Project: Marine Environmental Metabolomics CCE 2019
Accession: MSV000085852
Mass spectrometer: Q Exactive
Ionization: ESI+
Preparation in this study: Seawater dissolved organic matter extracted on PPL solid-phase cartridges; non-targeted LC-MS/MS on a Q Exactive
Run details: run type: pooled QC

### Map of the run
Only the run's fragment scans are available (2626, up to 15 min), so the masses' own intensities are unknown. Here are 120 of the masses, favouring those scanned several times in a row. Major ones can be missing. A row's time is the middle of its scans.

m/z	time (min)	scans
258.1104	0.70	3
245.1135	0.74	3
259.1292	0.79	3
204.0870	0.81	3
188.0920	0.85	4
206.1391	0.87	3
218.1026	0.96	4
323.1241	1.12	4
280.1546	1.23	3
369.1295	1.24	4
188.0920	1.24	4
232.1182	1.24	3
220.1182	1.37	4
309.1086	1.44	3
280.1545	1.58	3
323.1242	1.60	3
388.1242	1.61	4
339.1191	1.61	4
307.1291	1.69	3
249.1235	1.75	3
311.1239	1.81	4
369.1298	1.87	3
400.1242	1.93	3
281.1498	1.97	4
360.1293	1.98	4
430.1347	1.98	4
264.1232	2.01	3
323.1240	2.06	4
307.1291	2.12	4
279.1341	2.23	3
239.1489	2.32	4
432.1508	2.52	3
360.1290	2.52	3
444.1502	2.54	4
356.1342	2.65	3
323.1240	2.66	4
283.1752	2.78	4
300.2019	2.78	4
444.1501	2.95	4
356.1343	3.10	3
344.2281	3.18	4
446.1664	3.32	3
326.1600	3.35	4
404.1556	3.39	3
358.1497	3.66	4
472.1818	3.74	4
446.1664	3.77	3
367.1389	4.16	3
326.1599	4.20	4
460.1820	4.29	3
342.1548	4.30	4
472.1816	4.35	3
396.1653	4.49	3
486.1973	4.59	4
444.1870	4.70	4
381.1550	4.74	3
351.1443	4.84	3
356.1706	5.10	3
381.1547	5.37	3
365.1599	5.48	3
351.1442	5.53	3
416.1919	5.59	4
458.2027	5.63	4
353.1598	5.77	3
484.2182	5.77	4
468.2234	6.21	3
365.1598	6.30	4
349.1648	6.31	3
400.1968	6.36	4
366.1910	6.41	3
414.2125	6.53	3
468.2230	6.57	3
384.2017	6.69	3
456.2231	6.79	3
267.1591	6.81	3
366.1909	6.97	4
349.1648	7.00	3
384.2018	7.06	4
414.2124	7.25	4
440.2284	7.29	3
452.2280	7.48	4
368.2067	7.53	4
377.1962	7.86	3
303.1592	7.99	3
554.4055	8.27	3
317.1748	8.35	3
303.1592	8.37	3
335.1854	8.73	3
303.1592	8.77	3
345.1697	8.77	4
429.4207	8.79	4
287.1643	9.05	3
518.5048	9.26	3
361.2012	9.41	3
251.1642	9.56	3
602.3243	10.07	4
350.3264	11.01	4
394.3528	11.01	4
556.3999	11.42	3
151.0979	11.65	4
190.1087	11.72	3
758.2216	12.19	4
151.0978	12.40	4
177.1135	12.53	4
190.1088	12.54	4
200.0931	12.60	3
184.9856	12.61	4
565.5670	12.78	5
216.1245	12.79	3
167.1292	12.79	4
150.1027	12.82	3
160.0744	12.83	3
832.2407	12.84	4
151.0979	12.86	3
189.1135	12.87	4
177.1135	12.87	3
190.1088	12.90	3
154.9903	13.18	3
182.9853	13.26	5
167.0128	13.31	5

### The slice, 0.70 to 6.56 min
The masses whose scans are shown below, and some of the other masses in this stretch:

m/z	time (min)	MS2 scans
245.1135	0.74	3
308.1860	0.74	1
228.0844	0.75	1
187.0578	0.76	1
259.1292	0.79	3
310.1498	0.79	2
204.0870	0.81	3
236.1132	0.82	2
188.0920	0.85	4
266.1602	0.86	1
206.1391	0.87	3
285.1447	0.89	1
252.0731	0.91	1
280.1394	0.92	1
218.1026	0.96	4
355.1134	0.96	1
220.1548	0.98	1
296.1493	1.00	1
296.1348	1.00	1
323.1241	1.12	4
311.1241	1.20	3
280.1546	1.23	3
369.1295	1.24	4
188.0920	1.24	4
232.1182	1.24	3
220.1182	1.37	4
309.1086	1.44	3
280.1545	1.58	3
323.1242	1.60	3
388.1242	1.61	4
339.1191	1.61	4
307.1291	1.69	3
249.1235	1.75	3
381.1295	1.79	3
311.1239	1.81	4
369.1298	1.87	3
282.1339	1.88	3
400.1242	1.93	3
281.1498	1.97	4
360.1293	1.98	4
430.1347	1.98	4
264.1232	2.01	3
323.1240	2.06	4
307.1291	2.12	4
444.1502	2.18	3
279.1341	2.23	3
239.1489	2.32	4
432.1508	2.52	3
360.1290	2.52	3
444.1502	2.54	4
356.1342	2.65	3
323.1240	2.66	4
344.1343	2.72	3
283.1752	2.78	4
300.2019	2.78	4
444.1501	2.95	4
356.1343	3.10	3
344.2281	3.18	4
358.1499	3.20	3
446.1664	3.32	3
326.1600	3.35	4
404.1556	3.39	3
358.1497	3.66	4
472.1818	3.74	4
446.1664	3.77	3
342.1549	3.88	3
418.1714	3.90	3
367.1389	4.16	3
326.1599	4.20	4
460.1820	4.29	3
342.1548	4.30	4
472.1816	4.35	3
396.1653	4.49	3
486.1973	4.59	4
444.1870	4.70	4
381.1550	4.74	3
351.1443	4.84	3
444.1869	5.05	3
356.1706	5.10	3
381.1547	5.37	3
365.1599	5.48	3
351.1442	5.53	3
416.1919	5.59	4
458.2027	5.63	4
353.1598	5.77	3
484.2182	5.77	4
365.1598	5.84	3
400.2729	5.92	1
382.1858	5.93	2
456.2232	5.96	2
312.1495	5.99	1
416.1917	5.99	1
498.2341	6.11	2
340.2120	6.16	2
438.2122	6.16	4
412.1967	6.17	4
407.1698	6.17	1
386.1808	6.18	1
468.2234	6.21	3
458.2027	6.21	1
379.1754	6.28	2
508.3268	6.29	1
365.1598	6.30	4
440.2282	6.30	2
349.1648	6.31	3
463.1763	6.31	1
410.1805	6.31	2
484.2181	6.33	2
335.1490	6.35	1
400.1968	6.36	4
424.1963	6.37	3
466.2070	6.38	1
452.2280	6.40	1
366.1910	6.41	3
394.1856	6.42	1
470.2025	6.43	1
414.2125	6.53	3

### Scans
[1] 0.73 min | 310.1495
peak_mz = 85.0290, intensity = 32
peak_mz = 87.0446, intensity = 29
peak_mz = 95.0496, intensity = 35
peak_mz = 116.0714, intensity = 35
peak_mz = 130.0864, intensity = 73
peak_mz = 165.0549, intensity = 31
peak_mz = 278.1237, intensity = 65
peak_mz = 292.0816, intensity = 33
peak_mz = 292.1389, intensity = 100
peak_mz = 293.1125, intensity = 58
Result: Ion C12H24NO8+, likely [M+H]+ of C12H23NO8; structure open.
Fragment ions:
- 85.0290 C4H5O2+
- 87.0446 C4H7O2+
- 95.0496 C6H7O+
- 116.0714 C5H10NO2+
- 130.0864 C6H12NO2+
- 165.0549 C9H9O3+
- 278.1237 C11H20NO7+ loss of CH4O

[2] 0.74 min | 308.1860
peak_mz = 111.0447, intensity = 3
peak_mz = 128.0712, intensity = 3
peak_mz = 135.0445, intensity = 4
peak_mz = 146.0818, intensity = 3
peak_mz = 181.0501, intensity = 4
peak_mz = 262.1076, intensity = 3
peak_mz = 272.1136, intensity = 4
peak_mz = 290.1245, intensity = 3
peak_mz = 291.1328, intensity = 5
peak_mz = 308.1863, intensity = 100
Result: Ion formula probably C17H26NO4+.
Fragment ions:
- 111.0447 C6H7O2+
- 128.0712 C6H10NO2+
- 135.0445 C8H7O2+
- 146.0818 C6H12NO3+
- 181.0501 C9H9O4+
- 308.1863 C17H26NO4+ (precursor)

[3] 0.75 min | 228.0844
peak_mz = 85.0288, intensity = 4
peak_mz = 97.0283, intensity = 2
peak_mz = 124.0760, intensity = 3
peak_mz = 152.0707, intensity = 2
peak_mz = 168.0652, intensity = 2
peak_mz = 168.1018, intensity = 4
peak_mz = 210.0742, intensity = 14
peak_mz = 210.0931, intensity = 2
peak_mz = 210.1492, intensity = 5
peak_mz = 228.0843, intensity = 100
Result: Ion C8H15NNaO5+, likely [M+Na]+ of C8H15NO5; structure open.
Fragment ions:
- 85.0288 C4H5O2+
- 97.0283 C5H5O2+
- 124.0760 C7H10NO+
- 152.0707 C8H10NO2+
- 210.0742 C8H13NNaO4+ loss of H2O
- 228.0843 C8H15NNaO5+ (precursor)

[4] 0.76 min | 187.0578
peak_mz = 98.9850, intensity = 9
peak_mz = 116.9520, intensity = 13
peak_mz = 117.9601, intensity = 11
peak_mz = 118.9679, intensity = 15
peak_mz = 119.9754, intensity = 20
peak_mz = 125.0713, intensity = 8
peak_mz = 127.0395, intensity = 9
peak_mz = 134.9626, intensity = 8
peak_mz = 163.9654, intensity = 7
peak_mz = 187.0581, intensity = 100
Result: Ion formula probably C6H12NaO5+.

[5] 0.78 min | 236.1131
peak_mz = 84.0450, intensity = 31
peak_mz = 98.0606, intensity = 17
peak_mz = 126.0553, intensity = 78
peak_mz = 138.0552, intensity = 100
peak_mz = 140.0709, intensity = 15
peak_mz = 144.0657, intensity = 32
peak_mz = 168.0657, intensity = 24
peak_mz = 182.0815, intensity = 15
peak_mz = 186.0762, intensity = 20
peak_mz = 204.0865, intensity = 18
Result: Likely Methyl 2-acetamido-2-deoxy-glucopyranoside, COC1OC(CO)C(O)C(O)C1NC(C)=O or a close isomer (C9H17NO6, [M+H]+). Likely class: Organooxygen compounds.
Fragment ions:
- 84.0450 C4H6NO+
- 98.0606 C5H8NO+
- 126.0553 C6H8NO2+
- 138.0552 C7H8NO2+
- 140.0709 C7H10NO2+
- 144.0657 C6H10NO3+ loss of C3H8O3
- 168.0657 C8H10NO3+
- 182.0815 C9H12NO3+ loss of 3 H2O
- 186.0762 C8H12NO4+
- 204.0865 C8H14NO5+ loss of CH4O

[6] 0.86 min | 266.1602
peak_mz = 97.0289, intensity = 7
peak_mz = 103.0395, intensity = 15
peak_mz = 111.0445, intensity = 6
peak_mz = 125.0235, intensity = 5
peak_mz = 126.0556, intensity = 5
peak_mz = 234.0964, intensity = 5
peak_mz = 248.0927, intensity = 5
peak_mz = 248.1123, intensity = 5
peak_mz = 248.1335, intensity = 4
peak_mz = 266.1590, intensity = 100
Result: Formula candidates: C11H24NO6+, score 0.33. Small ions: 103.0395 C4H7O3+.

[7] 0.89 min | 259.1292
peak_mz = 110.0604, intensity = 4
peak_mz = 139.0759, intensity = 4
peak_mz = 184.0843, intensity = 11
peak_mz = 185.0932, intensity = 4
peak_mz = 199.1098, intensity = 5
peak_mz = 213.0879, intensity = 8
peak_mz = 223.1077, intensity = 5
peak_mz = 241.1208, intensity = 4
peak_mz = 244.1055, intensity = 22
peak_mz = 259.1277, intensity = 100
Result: Mass differences fit 2 H2O to 223.1077, C2H6O to 213.0879, C2H4O2 to 199.1098. Small ions: 139.0759 C8H11O2+, 110.0604 C6H8NO+.

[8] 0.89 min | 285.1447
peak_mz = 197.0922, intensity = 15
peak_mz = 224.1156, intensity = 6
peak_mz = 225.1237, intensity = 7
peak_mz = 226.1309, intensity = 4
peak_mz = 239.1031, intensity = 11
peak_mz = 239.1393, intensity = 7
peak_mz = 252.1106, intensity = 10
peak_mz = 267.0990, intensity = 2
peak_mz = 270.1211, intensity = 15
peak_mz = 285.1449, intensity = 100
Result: The ion is C13H21N2O5+. Likely class: Carboxylic acids and derivatives.
Fragment ions:
- 197.0922 C9H13N2O3+ loss of C4H8O2
- 224.1156 C11H16N2O3+•
- 225.1237 C11H17N2O3+ loss of C2H4O2
- 239.1031 C11H15N2O4+ loss of C2H6O
- 239.1393 C12H19N2O3+ loss of CH2O2
- 252.1106 C12H16N2O4+•
- 285.1449 C13H21N2O5+ (precursor)

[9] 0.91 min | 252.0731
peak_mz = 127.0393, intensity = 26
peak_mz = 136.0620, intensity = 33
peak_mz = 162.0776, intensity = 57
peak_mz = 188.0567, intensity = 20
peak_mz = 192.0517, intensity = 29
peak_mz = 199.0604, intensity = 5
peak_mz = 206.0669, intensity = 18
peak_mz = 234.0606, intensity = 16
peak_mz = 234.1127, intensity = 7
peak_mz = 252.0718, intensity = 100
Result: Mass differences fit C2H4O2 to 192.0517, CH2O2 + H2O to 188.0567. Small ions: 136.0620 C5H6N5+, 127.0393 C6H7O3+.

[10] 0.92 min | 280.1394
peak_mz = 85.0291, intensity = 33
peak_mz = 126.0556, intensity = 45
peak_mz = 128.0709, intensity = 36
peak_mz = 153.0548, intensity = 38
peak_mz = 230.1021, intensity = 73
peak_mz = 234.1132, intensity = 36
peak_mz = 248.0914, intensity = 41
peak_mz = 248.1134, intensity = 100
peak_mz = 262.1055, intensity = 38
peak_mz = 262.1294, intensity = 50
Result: Ion C11H22NO7+, likely [M+H]+ of C11H21NO7; structure open.
Fragment ions:
- 85.0291 C4H5O2+
- 126.0556 C6H8NO2+
- 128.0709 C6H10NO2+
- 153.0548 C8H9O3+
- 248.1134 C10H18NO6+ loss of CH4O
- 262.1294 C11H20NO6+ loss of H2O

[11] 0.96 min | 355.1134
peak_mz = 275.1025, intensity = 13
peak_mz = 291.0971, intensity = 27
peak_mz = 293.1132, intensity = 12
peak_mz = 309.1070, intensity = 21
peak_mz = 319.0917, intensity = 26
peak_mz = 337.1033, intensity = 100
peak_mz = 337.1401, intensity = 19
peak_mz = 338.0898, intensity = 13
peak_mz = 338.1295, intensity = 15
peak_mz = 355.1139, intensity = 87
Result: Ion C15H19N2O8+, likely [M+H]+ of C15H18N2O8; structure open.

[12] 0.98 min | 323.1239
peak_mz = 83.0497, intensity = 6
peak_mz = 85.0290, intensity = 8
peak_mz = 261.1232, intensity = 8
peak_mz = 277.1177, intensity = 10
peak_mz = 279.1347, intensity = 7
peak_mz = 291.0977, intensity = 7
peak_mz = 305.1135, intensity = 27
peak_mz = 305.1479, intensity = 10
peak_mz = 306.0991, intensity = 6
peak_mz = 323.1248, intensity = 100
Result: The ion is C15H19N2O6+. A better scan would help confirm this.
Fragment ions:
- 83.0497 C5H7O+
- 85.0290 C4H5O2+
- 279.1347 C14H19N2O4+ loss of CO2
- 306.0991 C15H16NO6+ loss of NH3
- 323.1248 C15H19N2O6+ (precursor)

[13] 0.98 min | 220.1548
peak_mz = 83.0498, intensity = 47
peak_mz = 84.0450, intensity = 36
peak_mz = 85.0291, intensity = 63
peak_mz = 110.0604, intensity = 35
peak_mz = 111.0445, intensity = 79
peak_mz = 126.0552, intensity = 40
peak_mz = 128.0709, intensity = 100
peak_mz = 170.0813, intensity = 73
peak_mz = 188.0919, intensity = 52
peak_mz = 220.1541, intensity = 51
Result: Ion C10H22NO4+, likely [M+H]+ of C10H21NO4; structure open.
Fragment ions:
- 83.0498 C5H7O+
- 84.0450 C4H6NO+
- 85.0291 C4H5O2+
- 110.0604 C6H8NO+
- 111.0445 C6H7O2+
- 220.1541 C10H22NO4+ (precursor)

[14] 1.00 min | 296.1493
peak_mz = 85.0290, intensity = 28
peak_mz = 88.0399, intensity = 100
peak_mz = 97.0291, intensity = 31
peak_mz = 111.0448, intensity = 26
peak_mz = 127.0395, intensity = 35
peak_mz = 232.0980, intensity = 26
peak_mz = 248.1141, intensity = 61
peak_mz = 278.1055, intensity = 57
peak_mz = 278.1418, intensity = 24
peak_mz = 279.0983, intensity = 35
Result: Ion C15H22NO5+, likely [M+H]+ of C15H21NO5; structure open.
Fragment ions:
- 85.0290 C4H5O2+
- 88.0399 C3H6NO2+
- 97.0291 C5H5O2+
- 111.0448 C6H7O2+
- 127.0395 C6H7O3+
- 232.0980 C13H14NO3+

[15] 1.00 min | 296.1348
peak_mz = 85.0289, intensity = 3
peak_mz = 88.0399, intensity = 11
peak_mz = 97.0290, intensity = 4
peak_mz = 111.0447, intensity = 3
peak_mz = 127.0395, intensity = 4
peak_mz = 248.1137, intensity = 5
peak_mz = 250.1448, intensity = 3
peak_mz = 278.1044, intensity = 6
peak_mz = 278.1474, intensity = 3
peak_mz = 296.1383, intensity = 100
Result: Small ions: 88.0399 C3H6NO2+, 85.0289 C4H5O2+.

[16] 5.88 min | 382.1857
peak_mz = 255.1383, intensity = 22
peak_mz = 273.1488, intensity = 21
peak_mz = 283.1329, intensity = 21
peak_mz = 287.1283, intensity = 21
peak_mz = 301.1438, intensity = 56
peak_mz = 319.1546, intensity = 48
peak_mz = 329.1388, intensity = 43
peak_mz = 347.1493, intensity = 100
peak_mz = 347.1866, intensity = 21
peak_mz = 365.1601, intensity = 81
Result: Ion C19H28NO7+, likely [M+NH4]+ of C19H24O7; structure open.
Fragment ions:
- 255.1383 C17H19O2+
- 273.1488 C17H21O3+
- 287.1283 C17H19O4+
- 301.1438 C18H21O4+
- 319.1546 C18H23O5+ loss of CH5NO2
- 329.1388 C19H21O5+ loss of 2 H2O + NH3
- 365.1601 C19H25O7+ loss of NH3

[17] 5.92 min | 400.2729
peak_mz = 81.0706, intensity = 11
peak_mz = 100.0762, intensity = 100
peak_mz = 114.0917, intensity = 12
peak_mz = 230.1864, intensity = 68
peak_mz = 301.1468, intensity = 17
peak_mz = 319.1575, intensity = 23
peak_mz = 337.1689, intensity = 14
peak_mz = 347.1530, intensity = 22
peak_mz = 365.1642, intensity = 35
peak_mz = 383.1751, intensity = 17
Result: Small ions: 114.0917 C6H12NO+, 100.0762 C5H10NO+, 81.0706 C6H9+.

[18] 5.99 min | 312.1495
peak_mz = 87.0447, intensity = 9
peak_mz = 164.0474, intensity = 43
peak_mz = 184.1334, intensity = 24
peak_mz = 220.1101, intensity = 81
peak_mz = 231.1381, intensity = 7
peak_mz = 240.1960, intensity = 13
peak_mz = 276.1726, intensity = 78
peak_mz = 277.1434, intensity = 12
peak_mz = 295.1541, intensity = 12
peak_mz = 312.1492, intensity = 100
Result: Mass differences fit HCl to 276.1726. Small ions: 87.0447 C4H7O2+.

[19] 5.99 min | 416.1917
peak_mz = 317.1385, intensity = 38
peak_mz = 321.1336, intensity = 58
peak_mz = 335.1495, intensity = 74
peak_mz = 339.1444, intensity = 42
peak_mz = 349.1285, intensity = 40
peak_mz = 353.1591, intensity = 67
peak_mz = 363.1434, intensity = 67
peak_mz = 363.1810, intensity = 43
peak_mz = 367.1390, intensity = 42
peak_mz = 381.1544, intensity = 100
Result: Ion C19H30NO9+, likely [M+NH4]+ of C19H26O9; structure open.

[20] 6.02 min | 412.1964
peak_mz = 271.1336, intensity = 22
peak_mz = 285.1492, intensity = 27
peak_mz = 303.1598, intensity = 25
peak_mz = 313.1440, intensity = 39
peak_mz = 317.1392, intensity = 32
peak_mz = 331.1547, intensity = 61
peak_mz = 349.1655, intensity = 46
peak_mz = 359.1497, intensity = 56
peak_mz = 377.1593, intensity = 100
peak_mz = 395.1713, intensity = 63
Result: Ion C20H30NO8+, likely [M+NH4]+ of C20H26O8; structure open.
Fragment ions:
- 271.1336 C17H19O3+
- 285.1492 C18H21O3+
- 303.1598 C18H23O4+
- 313.1440 C19H21O4+
- 317.1392 C18H21O5+
- 331.1547 C19H23O5+
- 349.1655 C19H25O6+ loss of CH5NO2
- 359.1497 C20H23O6+ loss of 2 H2O + NH3
- 395.1713 C20H27O8+ loss of NH3

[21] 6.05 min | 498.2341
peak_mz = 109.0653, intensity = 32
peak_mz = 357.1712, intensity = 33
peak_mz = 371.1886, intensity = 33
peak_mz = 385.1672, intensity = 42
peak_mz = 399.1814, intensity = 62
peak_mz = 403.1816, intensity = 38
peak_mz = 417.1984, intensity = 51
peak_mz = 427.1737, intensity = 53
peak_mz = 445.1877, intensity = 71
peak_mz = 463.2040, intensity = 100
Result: The ion is C24H36NO10+.
Fragment ions:
- 109.0653 C7H9O+
- 357.1712 C21H25O5+
- 385.1672 C22H25O6+
- 399.1814 C23H27O6+
- 445.1877 C24H29O8+ loss of 2 H2O + NH3

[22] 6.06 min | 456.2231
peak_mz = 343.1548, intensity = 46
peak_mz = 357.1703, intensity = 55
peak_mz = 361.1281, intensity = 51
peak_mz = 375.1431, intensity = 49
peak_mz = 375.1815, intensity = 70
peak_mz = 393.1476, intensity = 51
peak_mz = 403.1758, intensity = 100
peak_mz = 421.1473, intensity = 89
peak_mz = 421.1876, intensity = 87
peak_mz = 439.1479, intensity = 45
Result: The ion is C22H34NO9+.

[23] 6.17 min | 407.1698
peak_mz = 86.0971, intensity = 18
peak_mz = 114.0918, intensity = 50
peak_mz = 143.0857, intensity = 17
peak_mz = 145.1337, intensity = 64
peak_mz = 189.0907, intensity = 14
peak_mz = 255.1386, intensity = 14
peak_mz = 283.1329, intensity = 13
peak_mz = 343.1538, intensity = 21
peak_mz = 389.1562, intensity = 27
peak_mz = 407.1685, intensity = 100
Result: Reads as metal adduct ion.

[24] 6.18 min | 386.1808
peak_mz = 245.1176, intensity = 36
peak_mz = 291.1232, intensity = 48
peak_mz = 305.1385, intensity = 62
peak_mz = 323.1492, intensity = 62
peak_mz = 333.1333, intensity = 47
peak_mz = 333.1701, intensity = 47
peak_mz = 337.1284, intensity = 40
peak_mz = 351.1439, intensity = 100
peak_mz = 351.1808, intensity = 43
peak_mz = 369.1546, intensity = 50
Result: Ion C18H28NO8+, likely [M+NH4]+ of C18H24O8; structure open.

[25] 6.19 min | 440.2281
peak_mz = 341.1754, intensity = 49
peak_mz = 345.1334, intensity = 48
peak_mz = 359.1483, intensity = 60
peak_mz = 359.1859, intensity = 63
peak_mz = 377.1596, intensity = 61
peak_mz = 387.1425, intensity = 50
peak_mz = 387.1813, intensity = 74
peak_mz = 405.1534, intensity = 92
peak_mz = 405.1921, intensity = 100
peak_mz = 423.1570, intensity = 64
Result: The ion is C22H34NO8+.

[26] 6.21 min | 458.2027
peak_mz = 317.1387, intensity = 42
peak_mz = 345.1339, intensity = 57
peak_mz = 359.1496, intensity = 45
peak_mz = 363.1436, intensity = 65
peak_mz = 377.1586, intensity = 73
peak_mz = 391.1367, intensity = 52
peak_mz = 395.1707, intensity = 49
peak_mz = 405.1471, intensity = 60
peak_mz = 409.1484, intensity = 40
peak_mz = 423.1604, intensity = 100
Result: The ion is C21H32NO10+. This ion alone may not settle the call.

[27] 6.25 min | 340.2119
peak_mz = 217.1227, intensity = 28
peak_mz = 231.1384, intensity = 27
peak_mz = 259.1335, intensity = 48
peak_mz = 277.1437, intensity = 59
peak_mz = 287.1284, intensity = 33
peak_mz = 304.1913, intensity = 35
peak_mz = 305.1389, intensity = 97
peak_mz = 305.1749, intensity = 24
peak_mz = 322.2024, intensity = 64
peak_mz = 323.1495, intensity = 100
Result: Ion formula probably C18H30NO5+.
Fragment ions:
- 231.1384 C15H19O2+
- 259.1335 C16H19O3+
- 277.1437 C16H21O4+
- 304.1913 C18H26NO3+ loss of 2 H2O
- 322.2024 C18H28NO4+ loss of H2O

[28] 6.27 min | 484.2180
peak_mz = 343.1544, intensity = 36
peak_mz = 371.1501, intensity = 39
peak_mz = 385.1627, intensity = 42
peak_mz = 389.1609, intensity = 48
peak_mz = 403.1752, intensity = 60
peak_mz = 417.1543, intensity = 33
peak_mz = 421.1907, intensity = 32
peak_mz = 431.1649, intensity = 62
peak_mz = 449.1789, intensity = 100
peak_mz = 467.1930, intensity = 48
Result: The ion is C23H34NO10+.

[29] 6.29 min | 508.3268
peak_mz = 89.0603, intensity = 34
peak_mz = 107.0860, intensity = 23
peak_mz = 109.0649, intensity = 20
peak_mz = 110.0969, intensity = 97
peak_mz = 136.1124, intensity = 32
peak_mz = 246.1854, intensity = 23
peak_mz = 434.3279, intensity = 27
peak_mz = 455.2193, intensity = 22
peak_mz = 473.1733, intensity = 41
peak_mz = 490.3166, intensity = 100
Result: The ion is C28H46NO7+. A better scan would help confirm this.
Fragment ions:
- 107.0860 C8H11+
- 109.0649 C7H9O+
- 110.0969 C7H12N+
- 136.1124 C9H14N+
- 246.1854 C16H24NO+
- 434.3279 C26H44NO4+ loss of C2H2O3
Ranked candidates for C28H42O7 [M+NH4]+:
- Hemibrevetoxin B, C=CC=CCCC1OC2CCC3(C)OC4C(O)CC(CC(=C)C=O)OC4CC3OC2CCC1(C)O 0.11
- something else 0.89

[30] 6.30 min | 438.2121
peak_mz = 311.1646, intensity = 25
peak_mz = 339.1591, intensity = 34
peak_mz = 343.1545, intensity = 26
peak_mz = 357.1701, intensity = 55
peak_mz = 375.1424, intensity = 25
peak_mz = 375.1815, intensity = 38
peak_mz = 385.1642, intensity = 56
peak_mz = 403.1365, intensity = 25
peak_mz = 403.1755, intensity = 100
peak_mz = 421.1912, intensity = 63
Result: Ion C22H32NO8+, likely [M+NH4]+ of C22H28O8; structure open.

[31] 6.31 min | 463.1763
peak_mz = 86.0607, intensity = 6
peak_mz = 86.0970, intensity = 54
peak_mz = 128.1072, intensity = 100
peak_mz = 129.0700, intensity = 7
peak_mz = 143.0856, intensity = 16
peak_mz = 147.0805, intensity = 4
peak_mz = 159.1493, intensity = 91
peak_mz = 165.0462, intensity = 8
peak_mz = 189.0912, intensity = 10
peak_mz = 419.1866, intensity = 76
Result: Ion formula probably C21H33Cl2N2O5+.
Fragment ions:
- 86.0607 C4H8NO+
- 86.0970 C5H12N+
- 128.1072 C7H14NO+
- 129.0700 C10H9+
- 143.0856 C11H11+
- 147.0805 C10H11O+
- 159.1493 C8H19N2O+
- 189.0912 C12H13O2+

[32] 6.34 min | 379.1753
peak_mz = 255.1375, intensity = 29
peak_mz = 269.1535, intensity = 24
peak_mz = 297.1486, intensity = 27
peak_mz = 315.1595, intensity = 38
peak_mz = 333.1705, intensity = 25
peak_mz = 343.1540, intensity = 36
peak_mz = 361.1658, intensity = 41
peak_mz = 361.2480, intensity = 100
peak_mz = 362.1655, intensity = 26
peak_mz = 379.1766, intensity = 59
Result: Ion C20H27O7+, likely [M+H]+ of C20H26O7; structure open.
Fragment ions:
- 315.1595 C19H23O4+ loss of CH2O2 + H2O
- 333.1705 C19H25O5+ loss of CH2O2
- 361.1658 C20H25O6+ loss of H2O
- 379.1766 C20H27O7+ (precursor)

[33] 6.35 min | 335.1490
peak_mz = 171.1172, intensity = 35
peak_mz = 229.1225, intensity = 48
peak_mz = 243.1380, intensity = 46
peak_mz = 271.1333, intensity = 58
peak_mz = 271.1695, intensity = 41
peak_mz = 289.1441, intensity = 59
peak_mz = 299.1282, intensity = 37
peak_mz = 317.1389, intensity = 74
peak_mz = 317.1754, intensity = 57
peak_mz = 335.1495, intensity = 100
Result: Ion C18H23O6+, likely [M+H]+ of C18H22O6; structure open.
Fragment ions:
- 171.1172 C13H15+
- 229.1225 C15H17O2+
- 243.1380 C16H19O2+ loss of C2H4O4
- 271.1333 C17H19O3+ loss of CH2O2 + H2O
- 289.1441 C17H21O4+ loss of CH2O2
- 299.1282 C18H19O4+ loss of 2 H2O
- 317.1389 C18H21O5+ loss of H2O
- 335.1495 C18H23O6+ (precursor)

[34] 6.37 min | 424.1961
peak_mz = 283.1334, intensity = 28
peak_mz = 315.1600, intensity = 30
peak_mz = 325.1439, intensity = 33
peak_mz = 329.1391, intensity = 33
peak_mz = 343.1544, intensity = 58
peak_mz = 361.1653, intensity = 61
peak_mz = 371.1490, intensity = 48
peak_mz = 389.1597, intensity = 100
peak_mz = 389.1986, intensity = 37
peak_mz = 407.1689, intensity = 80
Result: Ion C21H30NO8+, likely [M+NH4]+ of C21H26O8; structure open.
Fragment ions:
- 283.1334 C18H19O3+
- 315.1600 C19H23O4+
- 325.1439 C20H21O4+
- 329.1391 C19H21O5+
- 343.1544 C20H23O5+
- 361.1653 C20H25O6+ loss of CH5NO2

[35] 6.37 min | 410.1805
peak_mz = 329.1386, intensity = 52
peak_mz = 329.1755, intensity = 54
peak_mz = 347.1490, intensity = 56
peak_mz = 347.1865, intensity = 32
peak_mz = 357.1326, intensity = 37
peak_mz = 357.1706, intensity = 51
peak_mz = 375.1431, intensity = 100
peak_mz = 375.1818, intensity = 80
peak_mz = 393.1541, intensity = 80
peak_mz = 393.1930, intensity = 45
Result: Ion C20H28NO8+, likely [M+NH4]+ of C20H24O8; structure open.

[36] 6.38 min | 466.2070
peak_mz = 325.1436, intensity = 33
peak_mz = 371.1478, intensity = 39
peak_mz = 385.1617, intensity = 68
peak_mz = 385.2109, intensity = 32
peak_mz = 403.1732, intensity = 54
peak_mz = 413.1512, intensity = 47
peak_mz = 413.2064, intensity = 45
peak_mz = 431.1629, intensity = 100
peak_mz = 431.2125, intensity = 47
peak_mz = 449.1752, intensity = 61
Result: The ion is C23H32NO9+.

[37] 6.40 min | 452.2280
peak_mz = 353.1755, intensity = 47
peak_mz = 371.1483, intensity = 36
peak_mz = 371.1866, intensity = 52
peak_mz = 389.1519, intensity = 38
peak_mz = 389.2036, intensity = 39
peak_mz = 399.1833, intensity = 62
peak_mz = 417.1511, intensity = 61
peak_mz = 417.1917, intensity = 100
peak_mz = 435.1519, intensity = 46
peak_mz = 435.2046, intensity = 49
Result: Ion C23H34NO8+, likely [M+NH4]+ of C23H30O8; structure open.

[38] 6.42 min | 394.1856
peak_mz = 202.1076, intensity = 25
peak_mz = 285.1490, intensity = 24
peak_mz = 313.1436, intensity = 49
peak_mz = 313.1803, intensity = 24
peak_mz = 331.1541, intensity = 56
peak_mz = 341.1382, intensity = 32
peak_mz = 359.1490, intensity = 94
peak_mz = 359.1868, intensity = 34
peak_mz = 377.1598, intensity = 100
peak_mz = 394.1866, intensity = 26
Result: The ion is C20H28NO7+.

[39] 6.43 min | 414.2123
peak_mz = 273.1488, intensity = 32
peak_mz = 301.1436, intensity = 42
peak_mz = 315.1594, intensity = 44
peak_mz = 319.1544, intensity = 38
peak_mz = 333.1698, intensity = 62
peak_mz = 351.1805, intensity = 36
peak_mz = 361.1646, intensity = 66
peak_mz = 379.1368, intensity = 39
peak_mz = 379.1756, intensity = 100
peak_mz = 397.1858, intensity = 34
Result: Ion C20H32NO8+, likely [M+NH4]+ of C20H28O8; structure open.

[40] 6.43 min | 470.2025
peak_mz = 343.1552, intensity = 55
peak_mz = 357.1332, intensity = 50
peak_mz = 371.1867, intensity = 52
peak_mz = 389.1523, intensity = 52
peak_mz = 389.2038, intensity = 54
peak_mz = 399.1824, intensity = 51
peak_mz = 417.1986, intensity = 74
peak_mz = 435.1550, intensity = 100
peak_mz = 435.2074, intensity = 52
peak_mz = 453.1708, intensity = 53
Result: The ion is C22H32NO10+. A better scan would help confirm this.

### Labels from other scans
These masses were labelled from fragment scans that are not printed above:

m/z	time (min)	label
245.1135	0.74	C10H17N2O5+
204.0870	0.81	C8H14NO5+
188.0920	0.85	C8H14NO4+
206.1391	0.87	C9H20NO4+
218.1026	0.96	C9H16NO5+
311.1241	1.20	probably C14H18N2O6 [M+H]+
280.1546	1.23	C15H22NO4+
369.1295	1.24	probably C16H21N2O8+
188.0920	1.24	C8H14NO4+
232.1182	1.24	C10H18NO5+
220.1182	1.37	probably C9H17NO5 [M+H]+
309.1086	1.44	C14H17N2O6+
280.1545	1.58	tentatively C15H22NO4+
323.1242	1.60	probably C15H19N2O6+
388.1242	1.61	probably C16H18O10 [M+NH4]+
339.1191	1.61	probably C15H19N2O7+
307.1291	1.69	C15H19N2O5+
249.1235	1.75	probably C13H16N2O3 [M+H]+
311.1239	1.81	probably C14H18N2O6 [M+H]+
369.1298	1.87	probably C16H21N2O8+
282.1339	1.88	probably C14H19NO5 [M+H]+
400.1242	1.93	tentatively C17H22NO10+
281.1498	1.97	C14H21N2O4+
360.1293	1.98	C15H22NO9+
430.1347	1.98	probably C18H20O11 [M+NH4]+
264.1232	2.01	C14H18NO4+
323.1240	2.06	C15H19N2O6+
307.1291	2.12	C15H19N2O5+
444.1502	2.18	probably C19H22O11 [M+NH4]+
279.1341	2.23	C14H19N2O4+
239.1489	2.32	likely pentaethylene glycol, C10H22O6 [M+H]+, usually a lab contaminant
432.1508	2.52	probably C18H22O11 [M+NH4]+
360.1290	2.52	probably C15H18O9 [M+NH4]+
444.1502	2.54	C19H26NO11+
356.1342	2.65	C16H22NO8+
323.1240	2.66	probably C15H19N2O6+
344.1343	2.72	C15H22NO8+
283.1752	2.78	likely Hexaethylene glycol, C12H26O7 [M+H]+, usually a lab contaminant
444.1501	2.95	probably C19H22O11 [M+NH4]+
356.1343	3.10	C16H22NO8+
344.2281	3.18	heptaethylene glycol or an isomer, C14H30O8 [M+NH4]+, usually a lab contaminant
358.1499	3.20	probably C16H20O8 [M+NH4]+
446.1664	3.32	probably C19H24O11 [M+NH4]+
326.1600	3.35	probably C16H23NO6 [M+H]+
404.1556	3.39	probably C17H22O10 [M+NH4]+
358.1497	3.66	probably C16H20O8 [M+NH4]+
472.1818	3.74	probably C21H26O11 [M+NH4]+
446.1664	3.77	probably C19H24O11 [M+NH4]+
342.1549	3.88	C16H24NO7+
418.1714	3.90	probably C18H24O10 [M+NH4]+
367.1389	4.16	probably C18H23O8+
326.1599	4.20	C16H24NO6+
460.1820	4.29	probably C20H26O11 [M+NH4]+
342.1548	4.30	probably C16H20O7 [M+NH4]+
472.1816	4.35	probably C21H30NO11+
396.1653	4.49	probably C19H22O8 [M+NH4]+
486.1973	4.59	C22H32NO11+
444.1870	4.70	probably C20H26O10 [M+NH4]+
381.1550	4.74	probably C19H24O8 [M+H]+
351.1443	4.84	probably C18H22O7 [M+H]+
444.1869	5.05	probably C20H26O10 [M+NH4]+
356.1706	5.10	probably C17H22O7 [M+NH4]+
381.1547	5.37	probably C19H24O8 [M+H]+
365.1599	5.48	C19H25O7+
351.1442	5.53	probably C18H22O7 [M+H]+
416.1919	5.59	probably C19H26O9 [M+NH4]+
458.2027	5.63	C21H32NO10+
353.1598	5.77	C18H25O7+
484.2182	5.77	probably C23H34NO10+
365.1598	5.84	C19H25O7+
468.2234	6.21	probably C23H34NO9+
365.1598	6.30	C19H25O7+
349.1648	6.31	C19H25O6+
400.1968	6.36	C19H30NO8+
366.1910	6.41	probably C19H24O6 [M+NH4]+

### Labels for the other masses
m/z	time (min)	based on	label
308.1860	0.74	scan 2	tentatively C17H26NO4+
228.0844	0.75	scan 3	probably C8H15NO5 [M+Na]+
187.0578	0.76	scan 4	tentatively C6H12NaO5+
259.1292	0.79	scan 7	unassigned
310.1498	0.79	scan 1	probably C12H23NO8 [M+H]+
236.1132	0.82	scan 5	likely Methyl 2-acetamido-2-deoxy-glucopyranoside or an isomer, C9H17NO6 [M+H]+
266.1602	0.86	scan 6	unassigned
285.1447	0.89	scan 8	C13H21N2O5+
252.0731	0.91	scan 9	unassigned
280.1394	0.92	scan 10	probably C11H21NO7 [M+H]+
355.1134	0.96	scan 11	probably C15H18N2O8 [M+H]+
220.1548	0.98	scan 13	probably C10H21NO4 [M+H]+
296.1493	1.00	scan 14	probably C15H21NO5 [M+H]+
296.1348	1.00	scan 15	unassigned
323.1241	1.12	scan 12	probably C15H19N2O6+
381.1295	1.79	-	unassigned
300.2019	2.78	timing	probably [M+NH4]+ of the molecule that gives 283.1752 (likely Hexaethylene glycol), usually a lab contaminant
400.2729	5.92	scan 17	unassigned
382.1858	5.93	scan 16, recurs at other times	probably C19H24O7 [M+NH4]+ (perhaps background, or a peak's tail)
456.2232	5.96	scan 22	probably C22H34NO9+
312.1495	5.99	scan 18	unassigned
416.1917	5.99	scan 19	probably C19H26O9 [M+NH4]+
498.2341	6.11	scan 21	C24H36NO10+
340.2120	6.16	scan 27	tentatively C18H30NO5+
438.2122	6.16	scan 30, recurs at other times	probably C22H28O8 [M+NH4]+ (perhaps background, or a peak's tail)
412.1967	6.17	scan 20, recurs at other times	probably C20H26O8 [M+NH4]+ (perhaps background, or a peak's tail)
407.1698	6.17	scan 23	probably a metal adduct ion
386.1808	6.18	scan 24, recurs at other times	probably C18H24O8 [M+NH4]+ (perhaps background, or a peak's tail)
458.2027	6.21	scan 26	probably C21H32NO10+
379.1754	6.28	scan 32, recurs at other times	probably C20H26O7 [M+H]+ (perhaps background, or a peak's tail)
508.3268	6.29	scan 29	probably C28H46NO7+
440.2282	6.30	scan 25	probably C22H34NO8+
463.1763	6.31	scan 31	tentatively C21H33Cl2N2O5+
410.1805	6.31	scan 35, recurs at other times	probably C20H24O8 [M+NH4]+ (perhaps background, or a peak's tail)
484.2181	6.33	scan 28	probably C23H34NO10+
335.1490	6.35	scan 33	probably C18H22O6 [M+H]+
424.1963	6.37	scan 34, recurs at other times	probably C21H26O8 [M+NH4]+ (perhaps background, or a peak's tail)
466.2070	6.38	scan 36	probably C23H32NO9+
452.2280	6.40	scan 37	probably C23H30O8 [M+NH4]+
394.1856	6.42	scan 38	probably C20H28NO7+
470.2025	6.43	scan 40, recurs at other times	probably C22H32NO10+ (perhaps background, or a peak's tail)
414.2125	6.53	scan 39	probably C20H28O8 [M+NH4]+

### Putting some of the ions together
- At 2.78 min, 2 masses probably come from one molecule, likely Hexaethylene glycol (C12H26O7), usually a lab contaminant: 283.1752 [M+H]+ and 300.2019 [M+NH4]+.